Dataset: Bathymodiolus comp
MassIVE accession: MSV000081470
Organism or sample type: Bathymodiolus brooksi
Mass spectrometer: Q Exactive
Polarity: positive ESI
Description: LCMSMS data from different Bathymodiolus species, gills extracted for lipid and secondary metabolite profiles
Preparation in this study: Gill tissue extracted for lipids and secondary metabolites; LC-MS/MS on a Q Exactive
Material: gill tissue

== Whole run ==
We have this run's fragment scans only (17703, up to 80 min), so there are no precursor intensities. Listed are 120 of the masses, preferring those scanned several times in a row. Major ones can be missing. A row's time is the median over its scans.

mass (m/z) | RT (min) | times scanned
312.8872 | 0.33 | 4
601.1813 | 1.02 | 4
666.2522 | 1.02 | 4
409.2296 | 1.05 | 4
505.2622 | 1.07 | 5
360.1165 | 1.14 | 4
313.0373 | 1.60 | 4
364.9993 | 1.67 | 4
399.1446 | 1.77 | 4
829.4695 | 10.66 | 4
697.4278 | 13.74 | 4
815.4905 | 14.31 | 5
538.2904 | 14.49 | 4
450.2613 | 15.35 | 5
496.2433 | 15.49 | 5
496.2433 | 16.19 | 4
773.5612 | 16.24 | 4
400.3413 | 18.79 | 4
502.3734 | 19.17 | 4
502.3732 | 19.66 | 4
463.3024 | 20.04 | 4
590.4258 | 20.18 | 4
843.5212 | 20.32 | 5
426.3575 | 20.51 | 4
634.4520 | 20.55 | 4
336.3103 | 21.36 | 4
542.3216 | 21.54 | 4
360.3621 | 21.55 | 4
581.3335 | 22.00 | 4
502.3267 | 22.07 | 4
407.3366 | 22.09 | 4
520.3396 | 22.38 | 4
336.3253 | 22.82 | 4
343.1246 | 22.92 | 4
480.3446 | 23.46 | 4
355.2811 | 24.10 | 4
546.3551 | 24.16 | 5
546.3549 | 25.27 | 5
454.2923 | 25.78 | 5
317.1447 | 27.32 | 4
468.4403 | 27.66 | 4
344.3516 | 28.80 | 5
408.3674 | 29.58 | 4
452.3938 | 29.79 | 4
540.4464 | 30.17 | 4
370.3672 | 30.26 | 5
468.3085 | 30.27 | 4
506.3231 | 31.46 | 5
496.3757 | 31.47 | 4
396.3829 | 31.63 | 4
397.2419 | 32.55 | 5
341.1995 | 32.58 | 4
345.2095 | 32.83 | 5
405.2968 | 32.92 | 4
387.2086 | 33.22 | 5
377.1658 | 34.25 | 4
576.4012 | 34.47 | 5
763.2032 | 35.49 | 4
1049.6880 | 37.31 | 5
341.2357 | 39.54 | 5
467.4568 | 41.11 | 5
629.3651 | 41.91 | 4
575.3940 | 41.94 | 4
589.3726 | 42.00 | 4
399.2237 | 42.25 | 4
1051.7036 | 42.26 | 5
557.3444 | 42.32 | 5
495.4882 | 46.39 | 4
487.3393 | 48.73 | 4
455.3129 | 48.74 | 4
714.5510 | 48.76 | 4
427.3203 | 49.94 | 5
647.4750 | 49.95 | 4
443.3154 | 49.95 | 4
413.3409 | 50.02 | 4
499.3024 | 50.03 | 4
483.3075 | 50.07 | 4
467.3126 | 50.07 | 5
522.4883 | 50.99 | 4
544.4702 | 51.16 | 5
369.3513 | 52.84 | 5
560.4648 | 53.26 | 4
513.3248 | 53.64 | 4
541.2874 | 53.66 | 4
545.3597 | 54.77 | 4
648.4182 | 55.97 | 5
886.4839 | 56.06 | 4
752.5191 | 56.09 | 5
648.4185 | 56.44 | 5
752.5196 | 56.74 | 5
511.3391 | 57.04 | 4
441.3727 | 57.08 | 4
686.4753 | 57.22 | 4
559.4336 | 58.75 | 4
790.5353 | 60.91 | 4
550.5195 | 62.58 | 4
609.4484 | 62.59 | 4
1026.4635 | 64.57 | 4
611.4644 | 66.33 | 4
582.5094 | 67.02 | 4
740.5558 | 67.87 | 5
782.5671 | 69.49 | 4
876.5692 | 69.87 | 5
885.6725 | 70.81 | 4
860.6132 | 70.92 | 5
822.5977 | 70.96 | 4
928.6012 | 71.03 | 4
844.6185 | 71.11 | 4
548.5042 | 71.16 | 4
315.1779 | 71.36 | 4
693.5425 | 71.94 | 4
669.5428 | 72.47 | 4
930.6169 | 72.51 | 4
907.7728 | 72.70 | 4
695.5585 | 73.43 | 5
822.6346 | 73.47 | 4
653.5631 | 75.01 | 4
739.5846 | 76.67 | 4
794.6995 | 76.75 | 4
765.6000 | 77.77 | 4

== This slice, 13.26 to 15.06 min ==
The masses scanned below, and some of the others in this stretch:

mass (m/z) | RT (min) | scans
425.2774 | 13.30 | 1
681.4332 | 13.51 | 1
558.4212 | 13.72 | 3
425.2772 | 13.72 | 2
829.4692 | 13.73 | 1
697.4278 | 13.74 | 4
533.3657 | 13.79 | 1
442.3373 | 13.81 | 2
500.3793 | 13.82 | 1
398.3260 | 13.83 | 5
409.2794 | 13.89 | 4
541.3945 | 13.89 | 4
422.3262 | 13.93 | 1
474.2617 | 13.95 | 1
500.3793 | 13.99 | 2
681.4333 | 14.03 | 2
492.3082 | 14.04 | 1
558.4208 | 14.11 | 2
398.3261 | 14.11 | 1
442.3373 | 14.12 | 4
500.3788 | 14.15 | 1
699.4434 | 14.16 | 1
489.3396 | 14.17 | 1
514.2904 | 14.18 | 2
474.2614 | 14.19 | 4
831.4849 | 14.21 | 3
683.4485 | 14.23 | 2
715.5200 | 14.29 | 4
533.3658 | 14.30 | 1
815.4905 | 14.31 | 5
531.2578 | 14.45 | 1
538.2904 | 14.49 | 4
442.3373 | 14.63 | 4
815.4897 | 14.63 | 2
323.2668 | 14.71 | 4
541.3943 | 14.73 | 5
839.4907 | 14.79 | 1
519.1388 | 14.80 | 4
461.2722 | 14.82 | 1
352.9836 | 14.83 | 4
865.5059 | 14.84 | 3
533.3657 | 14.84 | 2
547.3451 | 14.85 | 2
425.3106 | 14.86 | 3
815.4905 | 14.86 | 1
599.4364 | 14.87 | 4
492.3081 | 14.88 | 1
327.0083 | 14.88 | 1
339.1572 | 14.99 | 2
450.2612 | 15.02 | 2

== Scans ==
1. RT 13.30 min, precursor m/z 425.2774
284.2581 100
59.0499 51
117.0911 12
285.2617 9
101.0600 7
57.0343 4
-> Likely the lipid PE-Cer 17:0;O2 (C19H41N2O6P, [M+H]+).
Peak formulas, by exact mass: 284.2581 C17H34NO2+; 117.0911 C6H13O2+; 101.0600 C5H9O2+; 59.0499 C3H7O+

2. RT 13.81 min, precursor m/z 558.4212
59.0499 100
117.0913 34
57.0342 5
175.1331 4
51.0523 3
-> [M+NH4]+ of C27H56O10: PPG (9), CC(O)COC(C)COC(C)COC(C)COC(C)COC(C)COC(C)COC(C)COC(C)CO, or an isomer much like it. Likely class: Organooxygen compounds.
Peak formulas, by exact mass: 117.0913 C6H13O2+; 59.0499 C3H7O+; 57.0342 C3H5O+
Ranked candidates for C27H56O10 [M+NH4]+: 49% PPG (9), CC(O)COC(C)COC(C)COC(C)COC(C)COC(C)COC(C)COC(C)COC(C)CO; 51% other

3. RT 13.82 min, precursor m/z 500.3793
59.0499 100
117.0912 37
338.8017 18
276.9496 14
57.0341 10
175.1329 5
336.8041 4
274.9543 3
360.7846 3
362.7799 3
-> [M+NH4]+ of C24H50O9: PPG (8), CC(O)COC(C)COC(C)COC(C)COC(C)COC(C)COC(C)COC(C)CO, or an isomer much like it. Likely class: Organooxygen compounds.
Peak formulas, by exact mass: 175.1329 C9H19O3+; 117.0912 C6H13O2+; 59.0499 C3H7O+; 57.0341 C3H5O+
Ranked candidates for C24H50O9 [M+NH4]+: 40% PPG (8), CC(O)COC(C)COC(C)COC(C)COC(C)COC(C)COC(C)COC(C)CO; 10% CC(O)COC(C)COC(C)COC(C)COCC(C)OCC(C)OCC(C)OCC(C)O; 50% other

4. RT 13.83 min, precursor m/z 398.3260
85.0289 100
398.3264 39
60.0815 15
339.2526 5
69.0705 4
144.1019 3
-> [M+H]+ of CAR 16:1, C23H43NO4 (rule-based lipid annotation).
Peak formulas, by exact mass: 398.3264 C23H44NO4+ (precursor); 339.2526 C20H35O4+; 85.0289 C4H5O2+; 60.0815 C3H10N+

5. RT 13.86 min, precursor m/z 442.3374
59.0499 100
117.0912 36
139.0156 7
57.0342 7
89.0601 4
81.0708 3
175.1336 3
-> [M+NH4]+ of C21H44O8: PPG (7), CC(O)COC(C)COC(C)COC(C)COC(C)COC(C)COC(C)CO, or an isomer much like it. Likely class: Organooxygen compounds.
Peak formulas, by exact mass: 117.0912 C6H13O2+; 59.0499 C3H7O+; 57.0342 C3H5O+
Ranked candidates for C21H44O8 [M+NH4]+: 34% PPG (7), CC(O)COC(C)COC(C)COC(C)COC(C)COC(C)COC(C)CO; 6% CC(O)COCC(C)OCC(C)OCC(C)OCC(C)OCC(C)OCC(C)O; 60% other

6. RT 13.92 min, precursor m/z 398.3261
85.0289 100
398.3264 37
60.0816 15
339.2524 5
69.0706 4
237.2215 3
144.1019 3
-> Lipid: CAR 16:1 (C23H43NO4, [M+H]+). Double-bond position and branching are not determined.
Peak formulas, by exact mass: 398.3264 C23H44NO4+ (precursor); 85.0289 C4H5O2+; 60.0816 C3H10N+

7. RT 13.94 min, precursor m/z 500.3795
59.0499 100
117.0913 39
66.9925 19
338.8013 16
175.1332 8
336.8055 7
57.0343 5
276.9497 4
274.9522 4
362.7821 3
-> [M+NH4]+ of C24H50O9: PPG (8), CC(O)COC(C)COC(C)COC(C)COC(C)COC(C)COC(C)COC(C)CO, or an isomer much like it. Likely class: Organooxygen compounds.
Peak formulas, by exact mass: 175.1332 C9H19O3+; 117.0913 C6H13O2+; 59.0499 C3H7O+; 57.0343 C3H5O+
Ranked candidates for C24H50O9 [M+NH4]+: 40% PPG (8), CC(O)COC(C)COC(C)COC(C)COC(C)COC(C)COC(C)COC(C)CO; 10% CC(O)COC(C)COC(C)COC(C)COCC(C)OCC(C)OCC(C)OCC(C)O; 50% other

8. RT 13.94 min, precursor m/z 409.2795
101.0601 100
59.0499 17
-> Composition C20H41O8+; not identified further.
Peak formulas, by exact mass: 101.0601 C5H9O2+; 59.0499 C3H7O+
Ranked candidates for C20H40O8 [M+H]+: 11% CC(=O)OCC(C)OCC(C)OCC(C)OCC(C)OCC(C)OCC(C)O (in silico); 8% CC(=O)OC(C)COC(C)COC(C)COC(C)COC(C)COC(C)CO (in silico); 81% other

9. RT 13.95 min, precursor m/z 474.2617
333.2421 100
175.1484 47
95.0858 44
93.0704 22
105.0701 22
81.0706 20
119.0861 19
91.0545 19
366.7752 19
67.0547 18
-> lysophosphatidylethanolamine; LPE 18:4; C23H40NO7P; [M+H]+.
Peak formulas, by exact mass: 333.2421 C21H33O3+; 175.1484 C13H19+; 119.0861 C9H11+; 105.0701 C8H9+; 95.0858 C7H11+; 93.0704 C7H9+; 91.0545 C7H7+; 81.0706 C6H9+; 67.0547 C5H7+

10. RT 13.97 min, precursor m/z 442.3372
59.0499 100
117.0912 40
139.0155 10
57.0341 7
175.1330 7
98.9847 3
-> [M+NH4]+ of C21H44O8: PPG (7), CC(O)COC(C)COC(C)COC(C)COC(C)COC(C)COC(C)CO, or an isomer much like it. Likely class: Organooxygen compounds.
Peak formulas, by exact mass: 175.1330 C9H19O3+; 117.0912 C6H13O2+; 59.0499 C3H7O+; 57.0341 C3H5O+
Ranked candidates for C21H44O8 [M+NH4]+: 33% PPG (7), CC(O)COC(C)COC(C)COC(C)COC(C)COC(C)COC(C)CO; 6% CC(O)COCC(C)OCC(C)OCC(C)OCC(C)OCC(C)OCC(C)O; 61% other

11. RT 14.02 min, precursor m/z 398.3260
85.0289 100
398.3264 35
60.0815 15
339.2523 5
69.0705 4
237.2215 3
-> acylcarnitine; CAR 16:1; C23H43NO4; [M+H]+.
Peak formulas, by exact mass: 398.3264 C23H44NO4+ (precursor); 85.0289 C4H5O2+; 60.0815 C3H10N+

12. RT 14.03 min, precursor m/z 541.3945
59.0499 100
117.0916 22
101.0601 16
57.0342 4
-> Level 2: PPG (9) | C27H56O10 | [M+H]+ | CC(O)COC(C)COC(C)COC(C)COC(C)COC(C)COC(C)COC(C)COC(C)CO.
Peak formulas, by exact mass: 117.0916 C6H13O2+; 59.0499 C3H7O+; 57.0342 C3H5O+

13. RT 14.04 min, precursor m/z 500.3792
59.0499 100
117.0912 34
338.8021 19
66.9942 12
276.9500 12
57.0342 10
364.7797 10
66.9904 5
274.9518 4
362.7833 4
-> [M+NH4]+ of C24H50O9: PPG (8), CC(O)COC(C)COC(C)COC(C)COC(C)COC(C)COC(C)COC(C)CO, or an isomer much like it. Likely class: Organooxygen compounds.
Peak formulas, by exact mass: 117.0912 C6H13O2+; 59.0499 C3H7O+; 57.0342 C3H5O+
Ranked candidates for C24H50O9 [M+NH4]+: 40% PPG (8), CC(O)COC(C)COC(C)COC(C)COC(C)COC(C)COC(C)COC(C)CO; 10% CC(O)COC(C)COC(C)COC(C)COCC(C)OCC(C)OCC(C)OCC(C)O; 50% other

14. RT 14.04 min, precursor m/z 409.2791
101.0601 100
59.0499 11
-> Composition C20H41O8+; not identified further.
Peak formulas, by exact mass: 101.0601 C5H9O2+; 59.0499 C3H7O+
Ranked candidates for C20H40O8 [M+H]+: 11% CC(=O)OCC(C)OCC(C)OCC(C)OCC(C)OCC(C)OCC(C)O (in silico); 8% CC(=O)OC(C)COC(C)COC(C)COC(C)COC(C)COC(C)CO (in silico); 81% other

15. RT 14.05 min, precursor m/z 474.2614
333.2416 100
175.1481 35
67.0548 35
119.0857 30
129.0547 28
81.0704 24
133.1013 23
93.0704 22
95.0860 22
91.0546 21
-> Level 3: LPE 18:4 | C23H40NO7P | [M+H]+. The chain is known only by its carbons and double bonds.
Peak formulas, by exact mass: 175.1481 C13H19+; 133.1013 C10H13+; 129.0547 C6H9O3+; 119.0857 C9H11+; 95.0860 C7H11+; 93.0704 C7H9+; 91.0546 C7H7+; 81.0704 C6H9+; 67.0548 C5H7+

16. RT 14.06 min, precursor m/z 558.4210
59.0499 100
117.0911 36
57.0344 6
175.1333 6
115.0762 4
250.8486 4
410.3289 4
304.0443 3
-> [M+NH4]+ of C27H56O10: PPG (9), CC(O)COC(C)COC(C)COC(C)COC(C)COC(C)COC(C)COC(C)COC(C)CO, or an isomer much like it. Likely class: Organooxygen compounds.
Peak formulas, by exact mass: 175.1333 C9H19O3+; 117.0911 C6H13O2+; 59.0499 C3H7O+; 57.0344 C3H5O+
Ranked candidates for C27H56O10 [M+NH4]+: 49% PPG (9), CC(O)COC(C)COC(C)COC(C)COC(C)COC(C)COC(C)COC(C)COC(C)CO; 51% other

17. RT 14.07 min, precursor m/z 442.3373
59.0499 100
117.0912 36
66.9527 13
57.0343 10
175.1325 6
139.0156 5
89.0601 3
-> [M+NH4]+ of C21H44O8: PPG (7), CC(O)COC(C)COC(C)COC(C)COC(C)COC(C)COC(C)CO, or an isomer much like it. Likely class: Organooxygen compounds.
Peak formulas, by exact mass: 175.1325 C9H19O3+; 117.0912 C6H13O2+; 59.0499 C3H7O+; 57.0343 C3H5O+
Ranked candidates for C21H44O8 [M+NH4]+: 33% PPG (7), CC(O)COC(C)COC(C)COC(C)COC(C)COC(C)COC(C)CO; 6% CC(O)COCC(C)OCC(C)OCC(C)OCC(C)OCC(C)OCC(C)O; 61% other

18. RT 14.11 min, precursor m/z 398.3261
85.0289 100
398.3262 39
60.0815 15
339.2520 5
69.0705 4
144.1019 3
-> acylcarnitine; CAR 16:1; C23H43NO4; [M+H]+.
Peak formulas, by exact mass: 398.3262 C23H44NO4+ (precursor); 85.0289 C4H5O2+; 60.0815 C3H10N+

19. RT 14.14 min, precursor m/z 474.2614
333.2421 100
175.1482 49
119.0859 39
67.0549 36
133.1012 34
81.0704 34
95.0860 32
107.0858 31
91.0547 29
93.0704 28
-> Level 3: LPE 18:4 | C23H40NO7P | [M+H]+.
Peak formulas, by exact mass: 333.2421 C21H33O3+; 175.1482 C13H19+; 133.1012 C10H13+; 119.0859 C9H11+; 107.0858 C8H11+; 95.0860 C7H11+; 93.0704 C7H9+; 91.0547 C7H7+; 81.0704 C6H9+; 67.0549 C5H7+

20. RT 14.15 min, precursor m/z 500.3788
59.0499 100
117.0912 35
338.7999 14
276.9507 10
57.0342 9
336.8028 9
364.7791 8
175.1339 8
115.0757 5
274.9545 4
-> [M+NH4]+ of C24H50O9: PPG (8), CC(O)COC(C)COC(C)COC(C)COC(C)COC(C)COC(C)COC(C)CO, or an isomer much like it. Likely class: Organooxygen compounds.
Peak formulas, by exact mass: 175.1339 C9H19O3+; 117.0912 C6H13O2+; 115.0757 C6H11O2+; 59.0499 C3H7O+; 57.0342 C3H5O+
Ranked candidates for C24H50O9 [M+NH4]+: 40% PPG (8), CC(O)COC(C)COC(C)COC(C)COC(C)COC(C)COC(C)COC(C)CO; 10% CC(O)COC(C)COC(C)COC(C)COCC(C)OCC(C)OCC(C)OCC(C)O; 50% other

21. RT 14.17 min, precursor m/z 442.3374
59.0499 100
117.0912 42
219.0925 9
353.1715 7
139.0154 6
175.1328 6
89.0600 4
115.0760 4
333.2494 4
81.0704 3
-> [M+NH4]+ of C21H44O8: PPG (7), CC(O)COC(C)COC(C)COC(C)COC(C)COC(C)COC(C)CO, or an isomer much like it. Likely class: Organooxygen compounds.
Peak formulas, by exact mass: 175.1328 C9H19O3+; 117.0912 C6H13O2+; 59.0499 C3H7O+
Ranked candidates for C21H44O8 [M+NH4]+: 33% PPG (7), CC(O)COC(C)COC(C)COC(C)COC(C)COC(C)COC(C)CO; 6% CC(O)COCC(C)OCC(C)OCC(C)OCC(C)OCC(C)OCC(C)O; 61% other

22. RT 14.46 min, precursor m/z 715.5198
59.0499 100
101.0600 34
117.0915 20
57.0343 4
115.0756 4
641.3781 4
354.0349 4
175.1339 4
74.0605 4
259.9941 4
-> [M+H]+ of C36H74O13, probably PPG (12), CC(O)COC(C)COC(C)COC(C)COC(C)COC(C)COC(C)COC(C)COC(C)COC(C)COC(C)COC(C)CO. Likely class: Organooxygen compounds.
Peak formulas, by exact mass: 117.0915 C6H13O2+; 115.0756 C6H11O2+; 101.0600 C5H9O2+; 59.0499 C3H7O+; 57.0343 C3H5O+
Ranked candidates for C36H74O13 [M+H]+: 89% PPG (12), CC(O)COC(C)COC(C)COC(C)COC(C)COC(C)COC(C)COC(C)COC(C)COC(C)COC(C)COC(C)CO; 11% other

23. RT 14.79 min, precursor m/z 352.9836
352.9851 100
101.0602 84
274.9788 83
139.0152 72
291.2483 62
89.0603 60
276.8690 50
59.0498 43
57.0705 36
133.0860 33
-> Small ions: 133.0860 C6H13O3+, 101.0602 C5H9O2+, 89.0603 C4H9O2+, 59.0498 C3H7O+, 57.0705 C4H9+. Commonly read as 133.0860 (polyethylene glycol unit), 89.0603 (polyethylene glycol unit), though other structures fit.

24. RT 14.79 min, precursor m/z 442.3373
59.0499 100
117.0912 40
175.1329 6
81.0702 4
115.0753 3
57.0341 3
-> [M+NH4]+ of C21H44O8, probably PPG (7), CC(O)COC(C)COC(C)COC(C)COC(C)COC(C)COC(C)CO. Likely class: Organooxygen compounds.
Peak formulas, by exact mass: 175.1329 C9H19O3+; 117.0912 C6H13O2+; 59.0499 C3H7O+
Ranked candidates for C21H44O8 [M+NH4]+: 83% PPG (7), CC(O)COC(C)COC(C)COC(C)COC(C)COC(C)COC(C)CO; 3% CC(O)COCC(C)OCC(C)OCC(C)OCC(C)OCC(C)OCC(C)O; 14% other

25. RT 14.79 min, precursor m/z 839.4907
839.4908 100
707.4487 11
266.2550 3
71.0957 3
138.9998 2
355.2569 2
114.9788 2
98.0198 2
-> Ion formula probably C46H72NaO12+.
Peak formulas, by exact mass: 839.4908 C46H72NaO12+ (precursor); 707.4487 C41H64NaO8+; 138.9998 C4H4NaO4+

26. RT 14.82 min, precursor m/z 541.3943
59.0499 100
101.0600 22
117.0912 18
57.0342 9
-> [M+H]+ of C27H56O10, probably PPG (9), CC(O)COC(C)COC(C)COC(C)COC(C)COC(C)COC(C)COC(C)COC(C)CO. Likely class: Organooxygen compounds.
Peak formulas, by exact mass: 117.0912 C6H13O2+; 101.0600 C5H9O2+; 59.0499 C3H7O+; 57.0342 C3H5O+
Ranked candidates for C27H56O10 [M+H]+: 71% PPG (9), CC(O)COC(C)COC(C)COC(C)COC(C)COC(C)COC(C)COC(C)COC(C)CO; 29% other

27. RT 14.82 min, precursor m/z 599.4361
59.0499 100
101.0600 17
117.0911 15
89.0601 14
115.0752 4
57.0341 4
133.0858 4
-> Tentatively CC(O)COC(C)COC(C)COC(C)COC(C)COCC(C)OCC(C)OCC(C)OCC(C)OCC(C)O or a related isomer (C30H62O11, [M+H]+). Likely class: Organooxygen compounds.
Peak formulas, by exact mass: 117.0911 C6H13O2+; 101.0600 C5H9O2+; 89.0601 C4H9O2+; 59.0499 C3H7O+

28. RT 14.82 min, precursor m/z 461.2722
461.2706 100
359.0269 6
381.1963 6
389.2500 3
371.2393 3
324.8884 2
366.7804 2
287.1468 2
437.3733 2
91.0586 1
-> Likely siloxane background ion. A better scan would help confirm this.

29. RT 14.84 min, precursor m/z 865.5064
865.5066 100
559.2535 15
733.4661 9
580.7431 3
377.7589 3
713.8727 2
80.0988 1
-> Ion formula probably C48H74NaO12+.
Peak formulas, by exact mass: 865.5066 C48H74NaO12+ (precursor); 733.4661 C43H66NaO8+

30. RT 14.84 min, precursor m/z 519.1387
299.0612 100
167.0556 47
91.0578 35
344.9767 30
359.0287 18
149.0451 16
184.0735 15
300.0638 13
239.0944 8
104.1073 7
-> Likely siloxane background ion.

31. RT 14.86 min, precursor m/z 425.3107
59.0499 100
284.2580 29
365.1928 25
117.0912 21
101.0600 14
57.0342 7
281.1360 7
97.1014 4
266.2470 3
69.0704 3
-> Likely PPG (7), CC(O)COC(C)COC(C)COC(C)COC(C)COC(C)COC(C)CO or a close isomer (C21H44O8, [M+H]+). Likely class: Organooxygen compounds.
Peak formulas, by exact mass: 117.0912 C6H13O2+; 101.0600 C5H9O2+; 97.1014 C7H13+; 59.0499 C3H7O+; 57.0342 C3H5O+
Ranked candidates for C21H44O8 [M+H]+: 49% PPG (7), CC(O)COC(C)COC(C)COC(C)COC(C)COC(C)COC(C)CO; 3% OCCCOCCCOCCCOCCCOCCCOCCCOCCCO; 48% other

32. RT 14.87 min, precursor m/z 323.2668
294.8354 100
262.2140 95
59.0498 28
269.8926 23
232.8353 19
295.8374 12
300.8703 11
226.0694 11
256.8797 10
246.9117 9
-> Small ions: 59.0498 C3H7O+.

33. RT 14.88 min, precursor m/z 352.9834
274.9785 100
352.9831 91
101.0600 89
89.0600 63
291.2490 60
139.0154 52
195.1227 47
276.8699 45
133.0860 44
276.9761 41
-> Small ions: 133.0860 C6H13O3+, 101.0600 C5H9O2+, 89.0600 C4H9O2+. Commonly read as 133.0860 (polyethylene glycol unit), 89.0600 (polyethylene glycol unit), though other structures fit.

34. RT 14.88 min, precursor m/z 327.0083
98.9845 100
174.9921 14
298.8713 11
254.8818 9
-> Ion formula probably C9H19Cl3O4P+. Likely class: Organic phosphoric acids and derivatives.
Ranked candidates for C9H18Cl3O4P [M+H]+: 22% Tris(1-chloro-2-propyl)phosphate, CC(CCl)OP(=O)(OC(C)CCl)OC(C)CCl; 78% other

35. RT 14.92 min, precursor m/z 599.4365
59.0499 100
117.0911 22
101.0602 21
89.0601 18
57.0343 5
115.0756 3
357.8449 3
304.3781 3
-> Tentatively CC(O)COC(C)COC(C)COC(C)COC(C)COCC(C)OCC(C)OCC(C)OCC(C)OCC(C)O or a related isomer (C30H62O11, [M+H]+). Likely class: Organooxygen compounds.
Peak formulas, by exact mass: 117.0911 C6H13O2+; 101.0602 C5H9O2+; 89.0601 C4H9O2+; 59.0499 C3H7O+; 57.0343 C3H5O+

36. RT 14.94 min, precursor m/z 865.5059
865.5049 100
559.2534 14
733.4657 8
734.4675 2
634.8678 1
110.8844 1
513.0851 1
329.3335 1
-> Ion formula probably C48H74NaO12+.
Peak formulas, by exact mass: 865.5049 C48H74NaO12+ (precursor); 733.4657 C43H66NaO8+

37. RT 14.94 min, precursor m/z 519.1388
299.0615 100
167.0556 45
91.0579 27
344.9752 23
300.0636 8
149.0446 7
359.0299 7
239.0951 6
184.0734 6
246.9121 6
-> Likely siloxane background ion.

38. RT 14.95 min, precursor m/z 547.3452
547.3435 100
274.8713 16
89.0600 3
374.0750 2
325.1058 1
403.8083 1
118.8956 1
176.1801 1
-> Ion formula probably C26H52NaO10+. Another ion of the same compound would help confirm this.

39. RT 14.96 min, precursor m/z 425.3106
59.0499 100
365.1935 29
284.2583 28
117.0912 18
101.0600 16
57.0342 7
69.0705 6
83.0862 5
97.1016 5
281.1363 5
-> Likely PPG (7), CC(O)COC(C)COC(C)COC(C)COC(C)COC(C)COC(C)CO or a close isomer (C21H44O8, [M+H]+). Likely class: Organooxygen compounds.
Peak formulas, by exact mass: 117.0912 C6H13O2+; 101.0600 C5H9O2+; 97.1016 C7H13+; 83.0862 C6H11+; 69.0705 C5H9+; 59.0499 C3H7O+; 57.0342 C3H5O+
Ranked candidates for C21H44O8 [M+H]+: 49% PPG (7), CC(O)COC(C)COC(C)COC(C)COC(C)COC(C)COC(C)CO; 3% OCCCOCCCOCCCOCCCOCCCOCCCOCCCO; 48% other

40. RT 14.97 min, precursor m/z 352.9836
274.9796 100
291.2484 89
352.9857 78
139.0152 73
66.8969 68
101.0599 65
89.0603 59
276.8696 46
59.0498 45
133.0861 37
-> Small ions: 133.0861 C6H13O3+, 101.0599 C5H9O2+, 89.0603 C4H9O2+, 59.0498 C3H7O+. Commonly read as 133.0861 (polyethylene glycol unit), 89.0603 (polyethylene glycol unit), though other structures fit.

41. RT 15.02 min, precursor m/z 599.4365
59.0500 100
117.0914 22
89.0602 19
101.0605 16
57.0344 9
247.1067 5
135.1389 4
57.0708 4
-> Tentatively CC(O)COC(C)COC(C)COC(C)COC(C)COCC(C)OCC(C)OCC(C)OCC(C)OCC(C)O or a related isomer (C30H62O11, [M+H]+). Likely class: Organooxygen compounds.
Peak formulas, by exact mass: 117.0914 C6H13O2+; 101.0605 C5H9O2+; 89.0602 C4H9O2+; 59.0500 C3H7O+; 57.0708 C4H9+; 57.0344 C3H5O+

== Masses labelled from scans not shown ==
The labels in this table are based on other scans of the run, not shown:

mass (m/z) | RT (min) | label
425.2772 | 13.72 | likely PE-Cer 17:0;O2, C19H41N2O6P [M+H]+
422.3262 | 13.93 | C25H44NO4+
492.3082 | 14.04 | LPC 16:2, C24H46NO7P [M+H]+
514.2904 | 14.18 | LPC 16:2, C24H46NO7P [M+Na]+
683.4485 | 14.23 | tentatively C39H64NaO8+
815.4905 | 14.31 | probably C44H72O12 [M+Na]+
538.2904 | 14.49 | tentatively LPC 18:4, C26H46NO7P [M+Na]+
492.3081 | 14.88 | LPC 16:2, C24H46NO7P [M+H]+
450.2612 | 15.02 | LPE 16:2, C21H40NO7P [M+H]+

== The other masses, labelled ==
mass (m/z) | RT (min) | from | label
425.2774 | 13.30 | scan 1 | likely PE-Cer 17:0;O2, C19H41N2O6P [M+H]+
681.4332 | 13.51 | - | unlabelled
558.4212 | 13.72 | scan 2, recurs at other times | PPG (9) or an isomer, C27H56O10 [M+NH4]+, usually a lab contaminant (perhaps background, or a peak's tail)
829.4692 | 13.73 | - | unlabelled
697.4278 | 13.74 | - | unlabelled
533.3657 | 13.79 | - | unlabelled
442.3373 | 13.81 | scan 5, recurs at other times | PPG (7) or an isomer, C21H44O8 [M+NH4]+, usually a lab contaminant (perhaps background, or a peak's tail)
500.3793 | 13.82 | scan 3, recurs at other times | PPG (8) or an isomer, C24H50O9 [M+NH4]+, usually a lab contaminant (perhaps background, or a peak's tail)
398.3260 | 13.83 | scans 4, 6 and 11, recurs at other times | CAR 16:1, C23H43NO4 [M+H]+ (perhaps background, or a peak's tail)
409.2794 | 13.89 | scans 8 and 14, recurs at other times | C20H41O8+ (perhaps background, or a peak's tail)
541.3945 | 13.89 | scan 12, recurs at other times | putatively PPG (9), C27H56O10 [M+H]+, usually a lab contaminant (perhaps background, or a peak's tail)
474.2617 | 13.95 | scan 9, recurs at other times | LPE 18:4, C23H40NO7P [M+H]+ (perhaps background, or a peak's tail)
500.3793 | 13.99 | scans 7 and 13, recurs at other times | PPG (8) or an isomer, C24H50O9 [M+NH4]+, usually a lab contaminant (perhaps background, or a peak's tail)
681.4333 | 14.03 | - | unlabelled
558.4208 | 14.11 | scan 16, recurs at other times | PPG (9) or an isomer, C27H56O10 [M+NH4]+, usually a lab contaminant (perhaps background, or a peak's tail)
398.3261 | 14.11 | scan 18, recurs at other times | CAR 16:1, C23H43NO4 [M+H]+ (perhaps background, or a peak's tail)
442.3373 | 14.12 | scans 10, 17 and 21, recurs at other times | PPG (7) or an isomer, C21H44O8 [M+NH4]+, usually a lab contaminant (perhaps background, or a peak's tail)
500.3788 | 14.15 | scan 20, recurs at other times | PPG (8) or an isomer, C24H50O9 [M+NH4]+, usually a lab contaminant (perhaps background, or a peak's tail)
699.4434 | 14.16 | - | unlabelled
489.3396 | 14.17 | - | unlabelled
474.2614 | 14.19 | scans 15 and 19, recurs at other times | LPE 18:4, C23H40NO7P [M+H]+ (perhaps background, or a peak's tail)
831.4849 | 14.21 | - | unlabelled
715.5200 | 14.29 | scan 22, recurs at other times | likely PPG (12), C36H74O13 [M+H]+, usually a lab contaminant (perhaps background, or a peak's tail)
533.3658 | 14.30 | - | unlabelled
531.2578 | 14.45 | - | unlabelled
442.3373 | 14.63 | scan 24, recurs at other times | likely PPG (7), C21H44O8 [M+NH4]+, usually a lab contaminant (perhaps background, or a peak's tail)
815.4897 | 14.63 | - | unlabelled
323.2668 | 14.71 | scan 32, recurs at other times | unlabelled (perhaps background, or a peak's tail)
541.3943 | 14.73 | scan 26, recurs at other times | likely PPG (9), C27H56O10 [M+H]+, usually a lab contaminant (perhaps background, or a peak's tail)
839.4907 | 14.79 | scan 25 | tentatively C46H72NaO12+
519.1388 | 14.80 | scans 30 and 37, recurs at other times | probably a siloxane background ion (perhaps background, or a peak's tail)
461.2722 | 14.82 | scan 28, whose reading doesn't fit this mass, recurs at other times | unlabelled (perhaps background, or a peak's tail)
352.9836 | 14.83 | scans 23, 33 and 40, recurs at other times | unlabelled (perhaps background, or a peak's tail)
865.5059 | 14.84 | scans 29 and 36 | tentatively C48H74NaO12+
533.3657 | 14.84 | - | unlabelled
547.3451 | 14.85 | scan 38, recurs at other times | tentatively C26H52NaO10+ (perhaps background, or a peak's tail)
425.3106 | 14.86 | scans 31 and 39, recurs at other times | likely PPG (7) or an isomer, C21H44O8 [M+H]+, usually a lab contaminant (perhaps background, or a peak's tail)
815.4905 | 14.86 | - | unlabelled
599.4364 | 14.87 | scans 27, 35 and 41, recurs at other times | tentatively CC(O)COC(C)COC(C)COC(C)COC(C)COCC(C)OCC(C)OCC(C)OCC(C)OCC(C)O or an isomer, C30H62O11 [M+H]+, usually a lab contaminant (perhaps background, or a peak's tail)
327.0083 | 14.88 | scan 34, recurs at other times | tentatively C9H19Cl3O4P+ (perhaps background, or a peak's tail)
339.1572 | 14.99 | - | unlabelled